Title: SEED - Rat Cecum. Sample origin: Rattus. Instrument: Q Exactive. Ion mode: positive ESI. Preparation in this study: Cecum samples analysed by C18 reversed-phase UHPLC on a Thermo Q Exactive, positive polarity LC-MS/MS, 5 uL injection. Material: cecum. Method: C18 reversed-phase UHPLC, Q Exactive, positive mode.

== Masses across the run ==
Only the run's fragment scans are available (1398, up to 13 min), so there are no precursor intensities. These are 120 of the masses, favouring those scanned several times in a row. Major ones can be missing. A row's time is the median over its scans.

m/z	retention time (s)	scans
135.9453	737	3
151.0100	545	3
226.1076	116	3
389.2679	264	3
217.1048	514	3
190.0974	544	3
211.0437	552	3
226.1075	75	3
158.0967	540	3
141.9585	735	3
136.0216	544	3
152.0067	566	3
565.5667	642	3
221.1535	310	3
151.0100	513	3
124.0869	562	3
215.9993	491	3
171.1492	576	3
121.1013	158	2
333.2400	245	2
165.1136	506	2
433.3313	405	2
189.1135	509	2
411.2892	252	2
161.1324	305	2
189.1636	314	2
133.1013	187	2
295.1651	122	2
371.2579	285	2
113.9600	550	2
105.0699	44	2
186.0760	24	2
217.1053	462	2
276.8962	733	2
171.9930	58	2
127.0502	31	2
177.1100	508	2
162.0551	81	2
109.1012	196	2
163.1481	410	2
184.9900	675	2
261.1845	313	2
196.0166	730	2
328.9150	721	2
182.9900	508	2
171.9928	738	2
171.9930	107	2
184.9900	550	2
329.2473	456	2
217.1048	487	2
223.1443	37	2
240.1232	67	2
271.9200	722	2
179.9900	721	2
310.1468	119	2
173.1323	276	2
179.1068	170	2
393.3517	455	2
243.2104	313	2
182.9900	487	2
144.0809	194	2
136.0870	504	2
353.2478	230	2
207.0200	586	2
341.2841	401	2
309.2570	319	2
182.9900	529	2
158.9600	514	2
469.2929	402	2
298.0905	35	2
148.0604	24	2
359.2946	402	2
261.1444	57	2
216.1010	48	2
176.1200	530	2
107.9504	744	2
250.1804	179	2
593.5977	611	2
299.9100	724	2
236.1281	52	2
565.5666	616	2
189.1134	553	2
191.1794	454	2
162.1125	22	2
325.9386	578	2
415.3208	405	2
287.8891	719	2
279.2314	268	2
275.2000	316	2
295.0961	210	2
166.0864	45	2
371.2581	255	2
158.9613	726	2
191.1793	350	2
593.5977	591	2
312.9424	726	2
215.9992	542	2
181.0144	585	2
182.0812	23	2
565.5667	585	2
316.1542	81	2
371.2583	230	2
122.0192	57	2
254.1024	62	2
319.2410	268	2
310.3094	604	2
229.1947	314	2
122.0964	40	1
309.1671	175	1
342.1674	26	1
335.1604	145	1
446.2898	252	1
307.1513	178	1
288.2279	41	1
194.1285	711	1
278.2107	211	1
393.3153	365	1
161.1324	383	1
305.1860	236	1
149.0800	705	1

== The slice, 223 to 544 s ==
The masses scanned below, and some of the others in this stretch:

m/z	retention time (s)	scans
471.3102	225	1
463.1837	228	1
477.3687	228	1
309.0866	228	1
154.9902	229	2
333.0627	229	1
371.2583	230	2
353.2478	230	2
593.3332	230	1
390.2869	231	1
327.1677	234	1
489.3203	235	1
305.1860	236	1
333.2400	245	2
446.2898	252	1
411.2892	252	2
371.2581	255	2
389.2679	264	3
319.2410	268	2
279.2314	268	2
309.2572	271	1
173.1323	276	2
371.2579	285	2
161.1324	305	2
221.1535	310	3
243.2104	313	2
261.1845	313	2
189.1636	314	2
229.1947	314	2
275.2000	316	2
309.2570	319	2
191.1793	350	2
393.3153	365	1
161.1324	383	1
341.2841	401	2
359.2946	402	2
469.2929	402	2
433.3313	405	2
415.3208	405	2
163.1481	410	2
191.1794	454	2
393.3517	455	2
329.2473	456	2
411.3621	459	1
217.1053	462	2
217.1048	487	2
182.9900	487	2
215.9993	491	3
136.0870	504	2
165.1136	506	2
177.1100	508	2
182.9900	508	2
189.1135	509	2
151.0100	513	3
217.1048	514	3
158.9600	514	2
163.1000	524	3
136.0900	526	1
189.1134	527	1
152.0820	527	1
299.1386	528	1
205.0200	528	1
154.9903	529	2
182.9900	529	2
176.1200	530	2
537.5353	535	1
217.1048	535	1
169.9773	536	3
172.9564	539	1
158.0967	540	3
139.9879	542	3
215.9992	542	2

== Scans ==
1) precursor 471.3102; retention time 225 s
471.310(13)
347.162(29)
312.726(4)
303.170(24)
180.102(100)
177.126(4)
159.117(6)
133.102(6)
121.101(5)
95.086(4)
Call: Tentative composition C29H43O5+. Another ion of the same compound would help confirm this. Some main peaks are unassigned, so the spectrum may be mixed.

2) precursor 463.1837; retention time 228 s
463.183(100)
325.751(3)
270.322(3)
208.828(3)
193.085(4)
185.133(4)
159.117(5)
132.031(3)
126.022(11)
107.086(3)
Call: [M+Na]+ of C24H28N2O6; best candidate, uncertain: Diferuloyl putrescine, COc1cc(C=CC(=O)NCCCCNC(=O)C=Cc2ccc(O)c(OC)c2)ccc1O. (p = 0.53). Likely class: Cinnamic acids and derivatives. Another ion of the same compound would help confirm this.
Peak formulas, by exact mass:
- 463.183: C24H28N2NaO6+ precursor
- 193.085: C11H13O3+
- 185.133: C14H17+
- 159.117: C12H15+
- 132.031: C7H4N2O+•
- 107.086: C8H11+

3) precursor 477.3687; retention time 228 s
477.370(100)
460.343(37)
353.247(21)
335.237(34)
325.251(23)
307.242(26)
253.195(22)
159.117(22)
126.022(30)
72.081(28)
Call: Tentative composition C28H49N2O4+. A better scan would help confirm this. (p = 0.78).
Peak formulas, by exact mass:
- 477.370: C28H49N2O4+ precursor
- 460.343: C28H46NO4+ (loss of NH3)
- 253.195: C19H25+
- 159.117: C12H15+
- 72.081: C4H10N+

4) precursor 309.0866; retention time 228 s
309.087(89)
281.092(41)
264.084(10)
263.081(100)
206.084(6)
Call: Likely Flazin, O=C(O)c1cc2c([nH]c3ccccc32)c(-c2ccc(CO)o2)n1 (C17H12N2O4, [M+H]+). (p = 0.75).
Peak formulas, by exact mass:
- 309.087: C17H13N2O4+ precursor
- 281.092: C16H13N2O3+ (loss of CO)
- 263.081: C16H11N2O2+ (loss of CH2O2)
Candidates for C17H12N2O4 [M+H]+, with the chance of each:
- Flazin, O=C(O)c1cc2c([nH]c3ccccc32)c(-c2ccc(CO)o2)n1 0.75
- other 0.25

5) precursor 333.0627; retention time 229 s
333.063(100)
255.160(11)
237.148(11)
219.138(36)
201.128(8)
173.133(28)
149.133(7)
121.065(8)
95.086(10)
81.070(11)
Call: The ion is C12H14N4NaO4S+. Another ion of the same compound would help confirm this.

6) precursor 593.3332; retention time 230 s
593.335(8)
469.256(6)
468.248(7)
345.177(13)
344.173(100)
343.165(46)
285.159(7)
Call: Ion C33H45N4O6+, likely [M+H]+ of C33H44N4O6; structure open. (p = 0.74).
Peak formulas, by exact mass:
- 593.335: C33H45N4O6+ precursor
- 468.248: C26H34N3O5+ (loss of C7H11NO)
- 344.173: C19H24N2O4+•
- 343.165: C19H23N2O4+
- 285.159: C17H21N2O2+
Candidates for C33H44N4O6 [M+H]+, with the chance of each:
- CCC1=C(C)C(Cc2[nH]c(C=C3N=C(CC4NC(=O)C(C)C4CC)C(C)=C3CCC(=O)O)c(CCC(=O)O)c2C)NC1=O (in silico) 0.16
- other 0.84

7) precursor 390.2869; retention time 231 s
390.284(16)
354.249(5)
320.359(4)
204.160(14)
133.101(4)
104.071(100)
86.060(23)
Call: Small ions: 104.071 C4H10NO2+, 86.060 C4H8NO+.

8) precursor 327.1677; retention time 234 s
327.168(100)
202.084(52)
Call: Tentative composition C17H24N2NaO3+. (p = 0.69).
Peak formulas, by exact mass:
- 327.168: C17H24N2NaO3+ precursor
- 202.084: C10H13NNaO2+ (loss of C7H11NO)

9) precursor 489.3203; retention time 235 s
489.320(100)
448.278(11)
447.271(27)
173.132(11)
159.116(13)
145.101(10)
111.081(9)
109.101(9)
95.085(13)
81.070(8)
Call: Tentative composition C29H45O6+. (p = 0.66).
Peak formulas, by exact mass:
- 489.320: C29H45O6+ precursor
- 173.132: C13H17+
- 159.116: C12H15+
- 145.101: C11H13+
- 111.081: C7H11O+
- 109.101: C8H13+
- 95.085: C7H11+
- 81.070: C6H9+
Candidates for C29H44O6 [M+H]+, with the chance of each:
- CC12CCC3C(C)(CCC(O)C3(C)C(=O)O)C1CCC1C2=CC(=O)C2C(C)(CO)C(O)CCC12C 0.08
- CC1CCC2(C(=O)O)CCC3(C)C(=CCC4C5CCC(O)C(C)(C(=O)O)C5CCC43C)C2C1(C)O 0.05
- CCC1C(=O)C2C3CCC(C(C)CC(C(=O)OC)C(=O)OC)C3(C)CCC2C2(C)CCC(=O)CC12 0.05
- other 0.82

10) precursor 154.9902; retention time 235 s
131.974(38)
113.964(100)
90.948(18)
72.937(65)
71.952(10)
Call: Reads as inorganic or metal-containing ion. (p = 0.80)

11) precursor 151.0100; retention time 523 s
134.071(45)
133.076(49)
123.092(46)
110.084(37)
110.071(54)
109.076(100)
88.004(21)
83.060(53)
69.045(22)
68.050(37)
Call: Unassigned.

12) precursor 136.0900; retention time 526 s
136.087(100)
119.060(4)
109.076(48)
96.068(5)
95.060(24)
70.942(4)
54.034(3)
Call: Unknown.

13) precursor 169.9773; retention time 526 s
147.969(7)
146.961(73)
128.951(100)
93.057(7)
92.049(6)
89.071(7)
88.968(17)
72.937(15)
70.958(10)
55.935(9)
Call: Reads as inorganic or metal-containing ion. (p = 0.80)

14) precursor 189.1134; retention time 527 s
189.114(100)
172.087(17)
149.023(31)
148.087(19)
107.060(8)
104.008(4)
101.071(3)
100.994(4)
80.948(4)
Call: Tentative composition C10H13N4+.

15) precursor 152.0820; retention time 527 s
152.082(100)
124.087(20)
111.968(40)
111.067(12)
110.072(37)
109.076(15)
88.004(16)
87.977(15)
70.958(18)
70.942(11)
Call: Ion C7H10N3O+, likely [M+H]+ of C7H9N3O; structure open.

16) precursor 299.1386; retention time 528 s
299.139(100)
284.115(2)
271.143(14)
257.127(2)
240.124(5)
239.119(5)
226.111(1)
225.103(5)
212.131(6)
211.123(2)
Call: Ion C17H19N2O3+, likely [M+H]+ of C17H18N2O3; structure open. A better scan would help confirm this. (p = 0.80).
Peak formulas, by exact mass:
- 299.139: C17H19N2O3+ precursor
- 284.115: C16H16N2O3+•
- 271.143: C16H19N2O2+ (loss of CO)
- 239.119: C15H15N2O+ (loss of C2H4O2)
- 226.111: C14H14N2O+•
- 225.103: C14H13N2O+ (loss of C3H6O2)
- 212.131: C14H16N2+•
- 211.123: C14H15N2+ (loss of C3H4O3)
Candidates for C17H18N2O3 [M+H]+, with the chance of each:
- COC(=O)C1CCC2CCC(c3ccc(C#N)cc3)C(=O)N21 0.05
- methyl 1-(8-formylquinolin-6-yl)piperidine-2-carboxylate, COC(=O)C1CCCCN1c1cc(C=O)c2ncccc2c1 0.03
- COC(=O)Cc1ccc(-n2nc(C)c3c2CCCC3=O)cc1 0.03
- other 0.89

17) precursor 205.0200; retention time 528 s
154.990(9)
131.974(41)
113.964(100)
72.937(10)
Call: Reads as inorganic or metal-containing ion. (p = 0.80)

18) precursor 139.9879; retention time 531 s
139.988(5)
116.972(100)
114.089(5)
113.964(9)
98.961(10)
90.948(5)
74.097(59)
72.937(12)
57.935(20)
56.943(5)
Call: Reads as inorganic or metal-containing ion. A better scan would help confirm this. (p = 0.78)

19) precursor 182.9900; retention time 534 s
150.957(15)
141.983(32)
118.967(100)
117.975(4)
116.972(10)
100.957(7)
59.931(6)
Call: Reads as inorganic or metal-containing ion. (p = 0.80)

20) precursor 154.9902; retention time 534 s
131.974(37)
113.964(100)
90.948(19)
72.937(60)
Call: Reads as inorganic or metal-containing ion. (p = 0.80)

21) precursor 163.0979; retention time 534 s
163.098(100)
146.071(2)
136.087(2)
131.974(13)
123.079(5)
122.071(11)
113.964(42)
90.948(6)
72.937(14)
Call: Tentative composition C8H11N4+.

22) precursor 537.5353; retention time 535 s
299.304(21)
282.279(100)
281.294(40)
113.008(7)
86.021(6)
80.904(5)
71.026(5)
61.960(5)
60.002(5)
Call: Ion C34H69N2O2+, likely [M+H]+ of C34H68N2O2; structure open. A better scan would help confirm this. (p = 0.80).
Peak formulas, by exact mass:
- 282.279: C18H36NO+
Candidates for C34H68N2O2 [M+H]+, with the chance of each:
- N-[2-(hexadecanoylamino)ethyl]hexadecanamide, CCCCCCCCCCCCCCCC(=O)NCCNC(=O)CCCCCCCCCCCCCCC 0.46
- 2-hexyl-N-[2-(2-hexyldecanoylamino)ethyl]decanamide, CCCCCCCCC(CCCCCC)C(=O)NCCNC(=O)C(CCCCCC)CCCCCCCC 0.15
- 2-pentyl-N-[2-(2-pentylundecanoylamino)ethyl]undecanamide, CCCCCCCCCC(CCCCC)C(=O)NCCNC(=O)C(CCCCC)CCCCCCCCC 0.03
- other 0.36

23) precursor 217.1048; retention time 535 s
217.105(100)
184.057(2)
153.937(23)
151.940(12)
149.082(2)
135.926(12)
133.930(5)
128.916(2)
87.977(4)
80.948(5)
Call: Reads as inorganic or metal-containing ion. (p = 0.80)

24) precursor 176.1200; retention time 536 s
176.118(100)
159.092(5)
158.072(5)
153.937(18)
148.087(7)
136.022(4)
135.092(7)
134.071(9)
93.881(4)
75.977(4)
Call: Tentative composition C10H14N3+.

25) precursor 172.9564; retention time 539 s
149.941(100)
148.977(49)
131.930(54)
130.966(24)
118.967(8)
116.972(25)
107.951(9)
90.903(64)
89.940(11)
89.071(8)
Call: Reads as inorganic or metal-containing ion. (p = 0.80)

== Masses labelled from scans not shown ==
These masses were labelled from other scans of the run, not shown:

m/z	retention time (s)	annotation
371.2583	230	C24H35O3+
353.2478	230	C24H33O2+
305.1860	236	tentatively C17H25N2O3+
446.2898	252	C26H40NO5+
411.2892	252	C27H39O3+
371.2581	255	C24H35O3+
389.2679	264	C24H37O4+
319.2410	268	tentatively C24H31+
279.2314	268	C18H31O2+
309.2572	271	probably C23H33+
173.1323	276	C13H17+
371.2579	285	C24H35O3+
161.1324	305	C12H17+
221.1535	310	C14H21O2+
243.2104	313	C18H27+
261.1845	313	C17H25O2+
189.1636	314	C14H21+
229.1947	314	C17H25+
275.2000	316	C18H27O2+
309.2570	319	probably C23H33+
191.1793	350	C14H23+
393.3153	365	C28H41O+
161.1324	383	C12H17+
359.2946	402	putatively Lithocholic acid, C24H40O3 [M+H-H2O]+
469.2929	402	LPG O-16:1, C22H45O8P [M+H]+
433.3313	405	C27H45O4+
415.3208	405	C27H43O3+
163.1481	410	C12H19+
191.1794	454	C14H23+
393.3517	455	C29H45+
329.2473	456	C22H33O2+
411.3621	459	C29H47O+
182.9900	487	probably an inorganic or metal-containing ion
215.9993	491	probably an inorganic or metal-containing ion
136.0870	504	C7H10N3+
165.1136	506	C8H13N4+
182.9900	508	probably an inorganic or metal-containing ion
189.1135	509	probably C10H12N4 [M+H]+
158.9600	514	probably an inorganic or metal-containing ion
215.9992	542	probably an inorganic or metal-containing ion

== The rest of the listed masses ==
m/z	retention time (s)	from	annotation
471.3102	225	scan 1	tentatively C29H43O5+ (the spectrum may be mixed)
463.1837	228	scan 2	tentatively Diferuloyl putrescine, C24H28N2O6 [M+Na]+
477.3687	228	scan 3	tentatively C28H49N2O4+
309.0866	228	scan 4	likely Flazin, C17H12N2O4 [M+H]+
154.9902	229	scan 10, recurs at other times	probably an inorganic or metal-containing ion (perhaps background, or a peak's tail)
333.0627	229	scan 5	probably C12H14N4NaO4S+
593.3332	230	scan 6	probably C33H44N4O6 [M+H]+
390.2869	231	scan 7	unlabelled
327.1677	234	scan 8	tentatively C17H24N2NaO3+
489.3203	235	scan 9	tentatively C29H45O6+
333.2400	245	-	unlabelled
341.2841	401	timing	probably [M+H-2H2O]+ of the molecule that gives 359.2946 (putatively Lithocholic acid)
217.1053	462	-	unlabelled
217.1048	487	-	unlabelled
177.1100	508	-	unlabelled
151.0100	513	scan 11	unlabelled
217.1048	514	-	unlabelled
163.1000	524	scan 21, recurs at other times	tentatively C8H11N4+ (perhaps background, or a peak's tail)
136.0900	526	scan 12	unlabelled
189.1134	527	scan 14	tentatively C10H13N4+
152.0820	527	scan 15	probably C7H9N3O [M+H]+
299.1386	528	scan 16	probably C17H18N2O3 [M+H]+
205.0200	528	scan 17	probably an inorganic or metal-containing ion
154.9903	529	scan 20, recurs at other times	probably an inorganic or metal-containing ion (perhaps background, or a peak's tail)
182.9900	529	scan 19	probably an inorganic or metal-containing ion
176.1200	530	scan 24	tentatively C10H14N3+
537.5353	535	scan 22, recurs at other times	probably C34H68N2O2 [M+H]+ (perhaps background, or a peak's tail)
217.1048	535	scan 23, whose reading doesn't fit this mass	unlabelled
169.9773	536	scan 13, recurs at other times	probably an inorganic or metal-containing ion (perhaps background, or a peak's tail)
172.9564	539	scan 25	probably an inorganic or metal-containing ion
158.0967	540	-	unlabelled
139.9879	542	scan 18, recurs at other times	probably an inorganic or metal-containing ion (perhaps background, or a peak's tail)

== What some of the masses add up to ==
- At 402 s, 2 masses probably come from one molecule, putatively Lithocholic acid (C24H40O3): 359.2946 [M+H-H2O]+ and 341.2841 [M+H-2H2O]+.